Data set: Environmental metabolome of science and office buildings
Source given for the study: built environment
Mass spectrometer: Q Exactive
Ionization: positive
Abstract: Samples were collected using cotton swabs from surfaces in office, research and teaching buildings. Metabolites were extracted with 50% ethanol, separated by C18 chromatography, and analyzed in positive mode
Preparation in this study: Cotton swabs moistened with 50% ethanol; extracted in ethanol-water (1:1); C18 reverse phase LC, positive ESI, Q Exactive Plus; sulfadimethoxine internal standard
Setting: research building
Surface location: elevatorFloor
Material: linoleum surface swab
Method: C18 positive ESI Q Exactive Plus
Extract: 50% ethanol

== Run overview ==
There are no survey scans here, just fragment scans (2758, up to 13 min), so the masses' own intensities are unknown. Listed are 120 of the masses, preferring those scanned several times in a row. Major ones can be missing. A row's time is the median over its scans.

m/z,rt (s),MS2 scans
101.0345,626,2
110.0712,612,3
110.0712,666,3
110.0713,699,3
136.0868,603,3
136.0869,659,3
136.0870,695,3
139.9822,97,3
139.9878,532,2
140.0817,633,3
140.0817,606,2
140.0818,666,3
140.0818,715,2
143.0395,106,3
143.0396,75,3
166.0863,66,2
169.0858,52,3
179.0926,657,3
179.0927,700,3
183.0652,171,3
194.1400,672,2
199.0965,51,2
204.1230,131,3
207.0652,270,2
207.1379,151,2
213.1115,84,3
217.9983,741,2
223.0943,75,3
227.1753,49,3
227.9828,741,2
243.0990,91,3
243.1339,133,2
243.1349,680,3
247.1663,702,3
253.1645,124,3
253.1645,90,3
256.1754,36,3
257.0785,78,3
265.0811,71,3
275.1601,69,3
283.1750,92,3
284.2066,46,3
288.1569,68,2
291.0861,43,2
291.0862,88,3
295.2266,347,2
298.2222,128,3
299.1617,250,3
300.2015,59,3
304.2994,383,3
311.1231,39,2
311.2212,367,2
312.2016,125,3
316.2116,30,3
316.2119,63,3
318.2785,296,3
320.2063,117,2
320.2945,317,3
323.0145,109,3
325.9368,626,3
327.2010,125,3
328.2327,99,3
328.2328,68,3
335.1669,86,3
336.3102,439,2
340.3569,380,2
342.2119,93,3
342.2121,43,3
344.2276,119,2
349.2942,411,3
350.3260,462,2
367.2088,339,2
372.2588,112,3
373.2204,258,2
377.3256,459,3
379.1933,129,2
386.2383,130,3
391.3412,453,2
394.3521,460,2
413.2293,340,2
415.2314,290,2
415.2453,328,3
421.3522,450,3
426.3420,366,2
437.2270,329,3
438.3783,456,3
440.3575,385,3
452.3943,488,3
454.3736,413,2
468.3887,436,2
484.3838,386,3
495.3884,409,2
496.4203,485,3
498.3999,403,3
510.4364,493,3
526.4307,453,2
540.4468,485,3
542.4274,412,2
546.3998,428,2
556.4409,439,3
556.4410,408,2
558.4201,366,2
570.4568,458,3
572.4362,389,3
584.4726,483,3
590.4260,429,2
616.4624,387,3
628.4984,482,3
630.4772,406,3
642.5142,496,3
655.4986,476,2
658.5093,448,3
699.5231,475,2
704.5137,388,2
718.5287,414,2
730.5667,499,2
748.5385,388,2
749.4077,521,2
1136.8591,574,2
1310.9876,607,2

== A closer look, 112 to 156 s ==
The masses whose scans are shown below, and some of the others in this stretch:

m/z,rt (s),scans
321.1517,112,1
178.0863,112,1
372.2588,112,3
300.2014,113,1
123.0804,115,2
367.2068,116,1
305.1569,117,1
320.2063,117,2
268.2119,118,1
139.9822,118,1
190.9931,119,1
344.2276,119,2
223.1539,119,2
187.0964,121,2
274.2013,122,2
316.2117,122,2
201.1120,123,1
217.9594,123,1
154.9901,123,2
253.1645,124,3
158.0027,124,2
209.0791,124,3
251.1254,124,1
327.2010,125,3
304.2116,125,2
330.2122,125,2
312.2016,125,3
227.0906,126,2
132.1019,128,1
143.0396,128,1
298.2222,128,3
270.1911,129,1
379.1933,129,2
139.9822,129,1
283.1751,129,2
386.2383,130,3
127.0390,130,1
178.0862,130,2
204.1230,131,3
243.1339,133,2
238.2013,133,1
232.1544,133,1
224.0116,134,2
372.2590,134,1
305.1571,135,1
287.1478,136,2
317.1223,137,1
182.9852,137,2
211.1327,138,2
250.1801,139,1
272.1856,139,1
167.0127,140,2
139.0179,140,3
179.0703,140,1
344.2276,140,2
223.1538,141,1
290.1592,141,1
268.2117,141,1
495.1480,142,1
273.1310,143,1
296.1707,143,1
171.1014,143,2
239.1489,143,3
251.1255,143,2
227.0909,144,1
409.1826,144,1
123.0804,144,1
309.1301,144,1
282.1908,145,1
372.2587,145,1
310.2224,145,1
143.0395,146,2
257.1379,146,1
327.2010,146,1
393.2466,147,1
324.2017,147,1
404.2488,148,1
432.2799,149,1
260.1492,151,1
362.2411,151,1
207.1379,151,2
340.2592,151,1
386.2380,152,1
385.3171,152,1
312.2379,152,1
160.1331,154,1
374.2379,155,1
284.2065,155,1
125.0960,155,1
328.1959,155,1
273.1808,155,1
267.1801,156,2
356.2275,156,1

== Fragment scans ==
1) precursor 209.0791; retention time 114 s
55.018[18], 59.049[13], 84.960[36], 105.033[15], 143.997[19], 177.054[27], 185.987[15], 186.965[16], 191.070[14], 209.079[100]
Small ions: 59.049 C3H7O+, 55.018 C3H3O+.

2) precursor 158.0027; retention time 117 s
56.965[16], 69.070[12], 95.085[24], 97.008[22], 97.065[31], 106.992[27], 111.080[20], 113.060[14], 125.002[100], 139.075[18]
Unassigned.

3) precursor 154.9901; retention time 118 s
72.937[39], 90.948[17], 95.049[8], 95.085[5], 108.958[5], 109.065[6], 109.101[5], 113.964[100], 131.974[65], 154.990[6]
Likely inorganic or metal-containing ion. Estimated probability 0.80.

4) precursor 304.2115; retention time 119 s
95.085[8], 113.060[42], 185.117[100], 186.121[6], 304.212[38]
Ion C15H30NO5+, likely [M+NH4]+ of C15H26O5; structure open. Estimated probability 0.71.
Fragment ions: 95.085 C7H11+ | 113.060 C6H9O2+ | 185.117 C10H17O3+ | 304.212 C15H30NO5+ precursor

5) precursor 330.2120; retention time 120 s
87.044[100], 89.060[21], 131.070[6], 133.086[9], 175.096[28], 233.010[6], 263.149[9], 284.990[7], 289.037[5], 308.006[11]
Best ion formula, uncertain: C13H32NO8+. Another ion of the same compound would help confirm this. Estimated probability 0.68.
Fragment ions: 87.044 C4H7O2+ | 89.060 C4H9O2+ | 131.070 C6H11O3+ | 175.096 C8H15O4+ | 263.149 C12H23O6+

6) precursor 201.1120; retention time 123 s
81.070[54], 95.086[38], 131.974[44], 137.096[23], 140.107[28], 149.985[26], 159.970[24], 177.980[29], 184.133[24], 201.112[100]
Ion formula C10H17O4+; adduct and structure open. Estimated probability 0.98.
Fragment ions: 81.070 C6H9+ | 95.086 C7H11+ | 137.096 C9H13O+ (loss of CH2O2 + H2O) | 201.112 C10H17O4+ precursor

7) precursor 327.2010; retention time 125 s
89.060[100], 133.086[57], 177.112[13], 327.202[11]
Ion formula C14H31O8+; adduct and structure open. Estimated probability 1.00. Likely class: Organooxygen compounds.
Fragment ions: 89.060 C4H9O2+ | 177.112 C8H17O4+ | 327.202 C14H31O8+ precursor

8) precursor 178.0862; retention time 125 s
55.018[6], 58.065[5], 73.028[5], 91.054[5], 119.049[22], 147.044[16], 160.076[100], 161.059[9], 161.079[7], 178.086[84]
Ion formula C10H12NO2+; adduct and structure open. Estimated probability 0.99.
Fragment ions: 55.018 C3H3O+ | 58.065 C3H8N+ | 73.028 C3H5O2+ | 91.054 C7H7+ (loss of C3H5NO2) | 119.049 C8H7O+ (loss of C2H5NO) | 147.044 C9H7O2+ (loss of CH5N) | 160.076 C10H10NO+ (loss of H2O) | 161.059 C10H9O2+ (loss of NH3) | 178.086 C10H12NO2+ precursor

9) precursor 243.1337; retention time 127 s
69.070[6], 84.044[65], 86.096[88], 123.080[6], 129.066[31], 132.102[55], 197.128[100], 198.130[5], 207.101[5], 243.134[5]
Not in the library, but it fragments like Pyroglutamylvaline (CC(C)C(NC(=O)C1CCC(=O)N1)C(=O)O) offset by +14.0157 = +CH2. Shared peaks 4, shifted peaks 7. Formula C11H18N2O4, [M+H]+. Likely change: one more CH2 (methylated form or homolog). The scaffold is a hypothesis.
Fragment ions: 69.070 C5H9+ | 84.044 C4H6NO+ | 86.096 C5H12N+ | 129.066 C5H9N2O2+ | 132.102 C6H14NO2+ | 197.128 C10H17N2O2+ (loss of CH2O2) | 243.134 C11H19N2O4+ precursor

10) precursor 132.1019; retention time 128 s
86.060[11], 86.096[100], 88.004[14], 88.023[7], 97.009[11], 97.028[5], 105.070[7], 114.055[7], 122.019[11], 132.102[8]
Ion C6H14NO2+, likely [M+H]+ of C6H13NO2; structure open. Estimated probability 0.94. Likely class: Carboxylic acids and derivatives.
Fragment ions: 86.060 C4H8NO+ (loss of C2H6O) | 86.096 C5H12N+ (loss of CH2O2) | 132.102 C6H14NO2+ precursor
Ranked candidates for C6H13NO2 [M+H]+: Leucine, CC(C)CC(N)C(=O)O: 6% | Isoleucine, CCC(C)C(N)C(=O)O: 6% | Norleucine, CCCCC(N)C(=O)O: 4% | something else: 84%

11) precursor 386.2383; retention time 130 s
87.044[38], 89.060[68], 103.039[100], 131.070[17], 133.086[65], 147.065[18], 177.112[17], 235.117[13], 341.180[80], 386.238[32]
Ion C16H36NO9+, likely [M+NH4]+ of C16H32O9; structure open. Estimated probability 0.97.
Fragment ions: 87.044 C4H7O2+ | 89.060 C4H9O2+ | 103.039 C4H7O3+ | 131.070 C6H11O3+ | 147.065 C6H11O4+ | 177.112 C8H17O4+ | 341.180 C14H29O9+ (loss of C2H7N) | 386.238 C16H36NO9+ precursor
Ranked candidates for C16H32O9 [M+NH4]+: CCOC(=O)COCCOCCOCCOCCOCCOCCO: 14% | something else: 86%

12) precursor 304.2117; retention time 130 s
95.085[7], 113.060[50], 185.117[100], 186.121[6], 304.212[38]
Best ion formula, uncertain: C15H30NO5+. Estimated probability 0.82.
Fragment ions: 95.085 C7H11+ | 113.060 C6H9O2+ | 185.117 C10H17O3+ | 304.212 C15H30NO5+ precursor

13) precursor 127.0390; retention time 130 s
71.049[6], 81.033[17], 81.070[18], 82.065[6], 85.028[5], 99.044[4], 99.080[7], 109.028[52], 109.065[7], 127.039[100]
Ion formula C6H7O3+; adduct and structure open. Estimated probability 1.00.
Fragment ions: 71.049 C4H7O+ (loss of C2O2) | 81.033 C5H5O+ (loss of CH2O2) | 85.028 C4H5O2+ (loss of C2H2O) | 99.044 C5H7O2+ (loss of CO) | 109.028 C6H5O2+ (loss of H2O) | 127.039 C6H7O3+ precursor

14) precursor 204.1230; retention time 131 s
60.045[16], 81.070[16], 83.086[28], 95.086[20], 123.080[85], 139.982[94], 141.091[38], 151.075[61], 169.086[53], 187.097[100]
Ion C9H18NO4+, likely [M+NH4]+ of C9H14O4; structure open. Estimated probability 0.95.
Fragment ions: 81.070 C6H9+ | 83.086 C6H11+ | 95.086 C7H11+ | 123.080 C8H11O+ | 141.091 C8H13O2+ (loss of CH5NO2) | 151.075 C9H11O2+ (loss of 2 H2O + NH3) | 169.086 C9H13O3+ (loss of H2O + NH3) | 187.097 C9H15O4+ (loss of NH3)

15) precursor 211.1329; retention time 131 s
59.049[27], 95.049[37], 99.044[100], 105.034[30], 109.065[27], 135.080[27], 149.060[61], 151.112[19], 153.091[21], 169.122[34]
Ion formula C12H19O3+; adduct and structure open. Estimated probability 1.00.
Fragment ions: 59.049 C3H7O+ | 95.049 C6H7O+ | 99.044 C5H7O2+ | 105.034 C7H5O+ | 109.065 C7H9O+ | 135.080 C9H11O+ (loss of C3H8O2) | 149.060 C9H9O2+ | 151.112 C10H15O+ (loss of C2H4O2) | 153.091 C9H13O2+ (loss of C3H6O) | 169.122 C10H17O2+ (loss of C2H2O)

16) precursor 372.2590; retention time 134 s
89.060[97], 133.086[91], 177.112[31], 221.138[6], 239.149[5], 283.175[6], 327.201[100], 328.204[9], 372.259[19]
Ion C16H38NO8+, likely [M+NH4]+ of C16H34O8; structure open. Estimated probability 0.95. Likely class: Organooxygen compounds.
Fragment ions: 89.060 C4H9O2+ | 177.112 C8H17O4+ | 239.149 C10H23O6+ | 283.175 C12H27O7+ (loss of C4H11NO) | 327.201 C14H31O8+ (loss of C2H7N) | 372.259 C16H38NO8+ precursor
Ranked candidates for C16H34O8 [M+NH4]+: CCOCCOCCOCCOCCOCCOCCOCCO: 20% | something else: 80%

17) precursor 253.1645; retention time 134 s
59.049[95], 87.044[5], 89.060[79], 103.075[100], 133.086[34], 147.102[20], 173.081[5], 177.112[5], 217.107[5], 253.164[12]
[M+H]+ of C11H24O6: 2,5,8,11,14-Pentaoxahexadecan-16-ol, COCCOCCOCCOCCOCCO. Estimated probability 0.91.
Fragment ions: 59.049 C3H7O+ | 87.044 C4H7O2+ | 89.060 C4H9O2+ | 103.075 C5H11O2+ from *CCOCCOC | 147.102 C7H15O3+ from *CCOCCOCCOC | 173.081 C8H13O4+ | 177.112 C8H17O4+ (loss of C3H8O2) | 253.164 C11H25O6+ precursor
Ranked candidates for C11H24O6 [M+H]+: 2,5,8,11,14-Pentaoxahexadecan-16-ol, COCCOCCOCCOCCOCCO: 91% | something else: 9%

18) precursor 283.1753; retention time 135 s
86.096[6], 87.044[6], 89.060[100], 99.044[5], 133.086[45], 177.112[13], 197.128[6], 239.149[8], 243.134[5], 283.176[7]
Formula C12H26O7, ion [M+H]+. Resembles Hexaethylene glycol (OCCOCCOCCOCCOCCOCCO) but not peak for peak; possibly an isomer.
Fragment ions: 87.044 C4H7O2+ | 89.060 C4H9O2+ | 177.112 C8H17O4+ | 239.149 C10H23O6+ (loss of C2H4O) | 283.176 C12H27O7+ precursor

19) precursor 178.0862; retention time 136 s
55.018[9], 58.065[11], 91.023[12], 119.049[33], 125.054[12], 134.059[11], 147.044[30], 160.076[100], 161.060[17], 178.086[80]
Ion formula C10H12NO2+; adduct and structure open. Estimated probability 0.99.
Fragment ions: 55.018 C3H3O+ | 58.065 C3H8N+ | 119.049 C8H7O+ (loss of C2H5NO) | 134.059 C8H8NO+ (loss of C2H4O) | 147.044 C9H7O2+ (loss of CH5N) | 160.076 C10H10NO+ (loss of H2O) | 161.060 C10H9O2+ (loss of NH3) | 178.086 C10H12NO2+ precursor

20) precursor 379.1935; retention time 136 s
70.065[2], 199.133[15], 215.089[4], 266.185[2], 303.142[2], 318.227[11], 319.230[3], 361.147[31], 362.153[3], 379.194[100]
Ion formula C15H32NaO9+; adduct and structure open. Another ion of the same compound would help confirm this.

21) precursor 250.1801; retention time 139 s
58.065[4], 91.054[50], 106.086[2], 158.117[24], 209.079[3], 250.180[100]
Ion C15H24NO2+, likely [M]+ of C15H24NO2; structure open. Estimated probability 0.89. Likely class: Benzene and substituted derivatives.
Fragment ions: 58.065 C3H8N+ | 91.054 C7H7+ | 106.086 C4H12NO2+ | 158.117 C8H16NO2+ (loss of C7H8) | 250.180 C15H24NO2+ precursor
Ranked candidates for C15H24NO2 [M]+: C[N+](C)(CCCCCC(=O)O)Cc1ccccc1 (in silico): 23% | something else: 77%

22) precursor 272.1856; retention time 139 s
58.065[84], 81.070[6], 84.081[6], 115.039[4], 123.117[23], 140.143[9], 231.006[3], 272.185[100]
Ion C14H26NO4+, likely [M+H]+ of C14H25NO4; structure open. Estimated probability 0.96.
Fragment ions: 58.065 C3H8N+ | 81.070 C6H9+ | 84.081 C5H10N+ | 115.039 C5H7O3+ | 123.117 C9H15+ | 140.143 C9H18N+ | 272.185 C14H26NO4+ precursor
Ranked candidates for C14H25NO4 [M+H]+: COC(=O)CCC(=O)OC1CC(C)(C)NC(C)(C)C1: 25% | CC1(C)CC(OC(=O)CCCC(=O)O)CC(C)(C)N1: 23% | CC(CC(=O)OC1CC(C)(C)NC(C)(C)C1)C(=O)O: 4% | something else: 48%

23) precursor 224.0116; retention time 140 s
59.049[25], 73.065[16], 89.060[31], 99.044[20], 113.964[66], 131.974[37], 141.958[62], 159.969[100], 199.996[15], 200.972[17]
Reads as iron adduct ion (FeC7H10N3O2+). Estimated probability 0.86.

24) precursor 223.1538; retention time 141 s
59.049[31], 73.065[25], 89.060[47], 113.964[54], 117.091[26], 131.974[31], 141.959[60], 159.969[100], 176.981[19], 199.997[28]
Ion C10H23O5+, likely [M+H]+ of C10H22O5; structure open. Much of the strong signal is not assigned to this ion.

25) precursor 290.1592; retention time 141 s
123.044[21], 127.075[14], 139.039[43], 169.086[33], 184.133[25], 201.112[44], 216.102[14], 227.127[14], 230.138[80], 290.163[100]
Ion C13H24NO6+, likely [M+H]+ of C13H23NO6; structure open. Estimated probability 0.90. Likely class: Carboxylic acids and derivatives.
Fragment ions: 123.044 C7H7O2+ | 127.075 C7H11O2+ | 139.039 C7H7O3+ | 169.086 C9H13O3+ | 184.133 C10H18NO2+ | 201.112 C10H17O4+ (loss of C3H7NO2) | 227.127 C12H19O4+ (loss of CH5NO2) | 230.138 C11H20NO4+ (loss of C2H4O2) | 290.163 C13H24NO6+ precursor

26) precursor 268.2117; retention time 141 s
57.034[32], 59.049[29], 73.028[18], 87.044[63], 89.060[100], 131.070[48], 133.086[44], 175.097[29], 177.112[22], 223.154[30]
Best ion formula, uncertain: C12H30NO5+. The call may need more than this one scan. Estimated probability 0.75.
Fragment ions: 57.034 C3H5O+ | 59.049 C3H7O+ | 73.028 C3H5O2+ | 87.044 C4H7O2+ | 89.060 C4H9O2+ | 131.070 C6H11O3+ | 223.154 C10H23O5+ (loss of C2H7N)

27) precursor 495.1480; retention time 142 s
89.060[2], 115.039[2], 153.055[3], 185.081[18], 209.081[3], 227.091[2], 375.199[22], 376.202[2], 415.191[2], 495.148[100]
Best ion formula, uncertain: C23H27O12+. Another ion of the same compound would help confirm this. Estimated probability 0.58.
Fragment ions: 89.060 C4H9O2+ | 115.039 C5H7O3+ | 153.055 C8H9O3+ | 185.081 C9H13O4+ | 209.081 C11H13O4+ | 227.091 C11H15O5+ | 495.148 C23H27O12+ precursor

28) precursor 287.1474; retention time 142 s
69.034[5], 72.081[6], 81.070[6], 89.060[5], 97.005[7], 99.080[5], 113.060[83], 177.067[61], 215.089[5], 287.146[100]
Small ions: 113.060 C6H9O2+, 99.080 C6H11O+, 89.060 C4H9O2+, 81.070 C6H9+, 72.081 C4H10N+, 69.034 C4H5O+.

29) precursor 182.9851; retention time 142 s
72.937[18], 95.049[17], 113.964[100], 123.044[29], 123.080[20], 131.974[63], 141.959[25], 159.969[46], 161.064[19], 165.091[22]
Reads as iron adduct ion (FeC5H7N2O2+). Estimated probability 0.88.

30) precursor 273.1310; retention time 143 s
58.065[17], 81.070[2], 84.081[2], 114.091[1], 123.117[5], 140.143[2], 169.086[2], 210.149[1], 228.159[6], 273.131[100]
Best ion formula, uncertain: C11H22NaO6+. Another ion of the same compound would help confirm this.

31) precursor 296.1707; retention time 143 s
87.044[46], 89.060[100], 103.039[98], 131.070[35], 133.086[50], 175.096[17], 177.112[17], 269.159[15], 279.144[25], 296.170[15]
Ion C12H26NO7+, likely [M+NH4]+ of C12H22O7; structure open. Estimated probability 0.95.
Fragment ions: 87.044 C4H7O2+ | 89.060 C4H9O2+ | 103.039 C4H7O3+ | 131.070 C6H11O3+ | 175.096 C8H15O4+ | 177.112 C8H17O4+ | 269.159 C11H25O7+ (loss of HCN) | 279.144 C12H23O7+ (loss of NH3) | 296.170 C12H26NO7+ precursor
Ranked candidates for C12H22O7 [M+NH4]+: 1,4,7,10,13,16-hexaoxacyclooctadecan-2-one, O=C1COCCOCCOCCOCCOCCO1: 49% | something else: 51%

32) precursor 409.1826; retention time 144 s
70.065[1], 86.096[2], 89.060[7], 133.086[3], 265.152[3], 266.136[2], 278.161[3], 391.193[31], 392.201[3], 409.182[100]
Small ions: 89.060 C4H9O2+, 86.096 C5H12N+.

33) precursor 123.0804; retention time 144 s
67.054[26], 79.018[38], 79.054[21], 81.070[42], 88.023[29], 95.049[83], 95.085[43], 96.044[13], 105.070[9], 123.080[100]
Ion C8H11O+, likely [M+H]+ of C8H10O; structure open. Estimated probability 0.85.
Fragment ions: 67.054 C5H7+ (loss of C3H4O) | 79.018 C5H3O+ (loss of C3H8) | 79.054 C6H7+ (loss of C2H4O) | 81.070 C6H9+ (loss of C2H2O) | 95.049 C6H7O+ (loss of C2H4) | 95.085 C7H11+ (loss of CO) | 105.070 C8H9+ (loss of H2O) | 123.080 C8H11O+ precursor

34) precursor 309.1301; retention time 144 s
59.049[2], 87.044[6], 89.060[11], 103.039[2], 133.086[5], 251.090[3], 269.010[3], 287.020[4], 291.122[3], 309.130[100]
Small ions: 103.039 C4H7O3+, 89.060 C4H9O2+, 87.044 C4H7O2+, 59.049 C3H7O+. Ranked ion formulas (unconfirmed): C12H25N2O3S2+, score 0.10.

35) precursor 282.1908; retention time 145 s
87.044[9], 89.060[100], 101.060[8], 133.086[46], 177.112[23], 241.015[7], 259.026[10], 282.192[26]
Likely 18-Crown-6, C1COCCOCCOCCOCCOCCO1 (C12H24O6, [M+NH4]+). Estimated probability 0.77. Likely class: Organooxygen compounds.
Fragment ions: 87.044 C4H7O2+ | 89.060 C4H9O2+ | 101.060 C5H9O2+ | 177.112 C8H17O4+ | 282.192 C12H28NO6+ precursor
Ranked candidates for C12H24O6 [M+NH4]+: 18-Crown-6, C1COCCOCCOCCOCCOCCO1: 77% | something else: 23%

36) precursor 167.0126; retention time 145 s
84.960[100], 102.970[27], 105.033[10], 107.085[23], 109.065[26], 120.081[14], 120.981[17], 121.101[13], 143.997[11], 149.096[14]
Reads as calcium adduct ion (CaC5H7N2O2+). Estimated probability 0.54.

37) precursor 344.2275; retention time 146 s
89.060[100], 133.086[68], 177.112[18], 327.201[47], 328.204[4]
[M+NH4]+ of C14H30O8: heptaethylene glycol, OCCOCCOCCOCCOCCOCCOCCO. Estimated probability 0.96. Likely class: Organooxygen compounds.
Fragment ions: 89.060 C4H9O2+ from *CCOCCO | 177.112 C8H17O4+ from *CCOCCOCCOCCO | 327.201 C14H31O8+ (loss of NH3)
Ranked candidates for C14H30O8 [M+NH4]+: heptaethylene glycol, OCCOCCOCCOCCOCCOCCOCCO: 96% | something else: 4%

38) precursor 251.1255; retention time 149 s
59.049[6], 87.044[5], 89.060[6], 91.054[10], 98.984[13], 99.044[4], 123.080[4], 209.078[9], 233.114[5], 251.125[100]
Losses from the precursor: H2O to 233.114, C3H6 to 209.078. Small ions: 123.080 C8H11O+, 99.044 C5H7O2+, 89.060 C4H9O2+, 87.044 C4H7O2+, 59.049 C3H7O+.

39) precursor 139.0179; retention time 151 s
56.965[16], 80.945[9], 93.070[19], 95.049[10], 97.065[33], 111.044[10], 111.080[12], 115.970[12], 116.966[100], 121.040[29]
No annotation.

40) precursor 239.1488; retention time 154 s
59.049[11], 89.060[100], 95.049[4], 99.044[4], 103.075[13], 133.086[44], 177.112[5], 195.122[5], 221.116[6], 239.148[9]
Likely pentaethylene glycol, OCCOCCOCCOCCOCCO (C10H22O6, [M+H]+). Estimated probability 0.84. Likely class: Organooxygen compounds.
Fragment ions: 59.049 C3H7O+ | 89.060 C4H9O2+ from *CCOCCO | 95.049 C6H7O+ | 99.044 C5H7O2+ | 103.075 C5H11O2+ | 177.112 C8H17O4+ from *CCOCCOCCOCCO | 195.122 C8H19O5+ (loss of C2H4O) | 239.148 C10H23O6+ precursor
Ranked candidates for C10H22O6 [M+H]+: pentaethylene glycol, OCCOCCOCCOCCOCCO: 84% | something else: 16%

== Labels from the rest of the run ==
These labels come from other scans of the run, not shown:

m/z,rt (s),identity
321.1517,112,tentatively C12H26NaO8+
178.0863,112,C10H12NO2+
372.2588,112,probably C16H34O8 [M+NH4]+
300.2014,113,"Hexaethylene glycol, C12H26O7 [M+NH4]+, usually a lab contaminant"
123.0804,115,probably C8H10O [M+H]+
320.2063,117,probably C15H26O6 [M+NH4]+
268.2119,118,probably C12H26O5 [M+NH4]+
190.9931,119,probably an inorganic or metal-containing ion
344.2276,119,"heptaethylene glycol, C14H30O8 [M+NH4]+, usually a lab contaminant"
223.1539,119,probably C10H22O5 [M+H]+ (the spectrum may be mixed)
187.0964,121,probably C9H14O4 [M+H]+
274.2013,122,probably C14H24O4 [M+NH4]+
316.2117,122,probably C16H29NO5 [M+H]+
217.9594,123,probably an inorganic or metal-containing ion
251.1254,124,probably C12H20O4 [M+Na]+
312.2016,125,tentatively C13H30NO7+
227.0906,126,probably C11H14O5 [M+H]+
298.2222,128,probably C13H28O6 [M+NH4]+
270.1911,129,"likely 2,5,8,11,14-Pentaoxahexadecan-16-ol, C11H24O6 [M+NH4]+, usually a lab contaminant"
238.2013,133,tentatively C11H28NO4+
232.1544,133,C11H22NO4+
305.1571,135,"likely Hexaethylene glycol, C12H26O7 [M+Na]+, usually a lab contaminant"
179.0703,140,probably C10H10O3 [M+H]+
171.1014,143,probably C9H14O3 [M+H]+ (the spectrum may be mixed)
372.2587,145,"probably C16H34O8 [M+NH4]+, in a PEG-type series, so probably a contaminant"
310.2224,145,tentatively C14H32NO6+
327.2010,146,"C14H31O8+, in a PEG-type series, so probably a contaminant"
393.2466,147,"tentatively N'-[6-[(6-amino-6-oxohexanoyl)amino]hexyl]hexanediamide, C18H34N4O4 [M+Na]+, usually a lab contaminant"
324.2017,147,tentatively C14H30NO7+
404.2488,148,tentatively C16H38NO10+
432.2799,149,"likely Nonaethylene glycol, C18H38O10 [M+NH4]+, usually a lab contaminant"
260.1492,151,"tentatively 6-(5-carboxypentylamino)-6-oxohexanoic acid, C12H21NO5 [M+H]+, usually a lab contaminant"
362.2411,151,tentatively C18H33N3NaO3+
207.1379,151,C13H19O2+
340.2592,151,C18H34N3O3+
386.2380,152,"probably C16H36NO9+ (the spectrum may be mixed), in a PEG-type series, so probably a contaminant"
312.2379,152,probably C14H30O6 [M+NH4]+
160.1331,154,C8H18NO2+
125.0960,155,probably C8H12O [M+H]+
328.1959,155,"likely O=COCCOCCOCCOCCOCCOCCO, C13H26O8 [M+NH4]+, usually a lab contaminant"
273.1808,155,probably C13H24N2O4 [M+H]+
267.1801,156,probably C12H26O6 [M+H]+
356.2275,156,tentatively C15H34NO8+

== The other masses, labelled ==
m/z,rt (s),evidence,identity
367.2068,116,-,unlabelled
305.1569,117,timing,"probably [M+Na]+ of the molecule that gives 300.2014 (Hexaethylene glycol), usually a lab contaminant"
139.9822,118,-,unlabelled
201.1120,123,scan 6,C10H17O4+
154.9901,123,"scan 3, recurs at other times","probably an inorganic or metal-containing ion (perhaps background, or a peak's tail)"
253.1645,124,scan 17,"2,5,8,11,14-Pentaoxahexadecan-16-ol, C11H24O6 [M+H]+, usually a lab contaminant"
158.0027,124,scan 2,unlabelled
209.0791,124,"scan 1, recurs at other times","unlabelled (perhaps background, or a peak's tail)"
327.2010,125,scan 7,"C14H31O8+, in a PEG-type series, so probably a contaminant"
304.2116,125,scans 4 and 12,probably C15H26O5 [M+NH4]+
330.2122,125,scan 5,tentatively C13H32NO8+
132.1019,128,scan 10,probably C6H13NO2 [M+H]+
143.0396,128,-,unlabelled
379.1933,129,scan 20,probably C15H32NaO9+
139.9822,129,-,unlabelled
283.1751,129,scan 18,"tentatively Hexaethylene glycol or an isomer, C12H26O7 [M+H]+, usually a lab contaminant"
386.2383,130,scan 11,probably C16H32O9 [M+NH4]+
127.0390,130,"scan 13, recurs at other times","C6H7O3+ (perhaps background, or a peak's tail)"
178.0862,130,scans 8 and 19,C10H12NO2+
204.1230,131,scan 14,probably C9H14O4 [M+NH4]+
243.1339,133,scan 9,probably C11H18N2O4 [M+H]+
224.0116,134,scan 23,probably an iron adduct ion
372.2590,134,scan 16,"probably C16H34O8 [M+NH4]+, in a PEG-type series, so probably a contaminant"
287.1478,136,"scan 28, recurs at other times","unlabelled (perhaps background, or a peak's tail)"
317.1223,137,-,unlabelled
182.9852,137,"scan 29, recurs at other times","probably an iron adduct ion (perhaps background, or a peak's tail)"
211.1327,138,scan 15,C12H19O3+
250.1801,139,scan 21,probably C15H24NO2 [M]+
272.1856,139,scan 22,probably C14H25NO4 [M+H]+
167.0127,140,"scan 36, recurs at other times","probably a calcium adduct ion (perhaps background, or a peak's tail)"
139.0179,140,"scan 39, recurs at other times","unlabelled (perhaps background, or a peak's tail)"
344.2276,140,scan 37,"heptaethylene glycol, C14H30O8 [M+NH4]+, usually a lab contaminant"
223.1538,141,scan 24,probably C10H22O5 [M+H]+ (the spectrum may be mixed)
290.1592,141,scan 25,probably C13H23NO6 [M+H]+
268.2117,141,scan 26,tentatively C12H30NO5+
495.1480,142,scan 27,tentatively C23H27O12+
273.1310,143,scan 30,tentatively C11H22NaO6+
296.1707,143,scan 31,probably C12H22O7 [M+NH4]+
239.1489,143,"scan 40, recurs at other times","likely pentaethylene glycol, C10H22O6 [M+H]+, usually a lab contaminant (perhaps background, or a peak's tail)"
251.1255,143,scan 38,unlabelled
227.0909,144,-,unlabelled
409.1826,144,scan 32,unlabelled
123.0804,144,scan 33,probably C8H10O [M+H]+
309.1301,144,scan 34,unlabelled
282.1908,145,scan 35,"likely 18-Crown-6, C12H24O6 [M+NH4]+, usually a lab contaminant"
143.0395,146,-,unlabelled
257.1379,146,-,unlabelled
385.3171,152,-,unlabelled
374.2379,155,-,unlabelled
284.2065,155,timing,probably [M+NH4]+ of the molecule that gives 267.1801 (C12H26O6)

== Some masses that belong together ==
- At 113 s, 2 masses probably come from one molecule, Hexaethylene glycol (C12H26O7), usually a lab contaminant: 300.2014 [M+NH4]+ and 305.1569 [M+Na]+.
- At 156 s, 2 masses probably come from one molecule, C12H26O6: 267.1801 [M+H]+ and 284.2065 [M+NH4]+.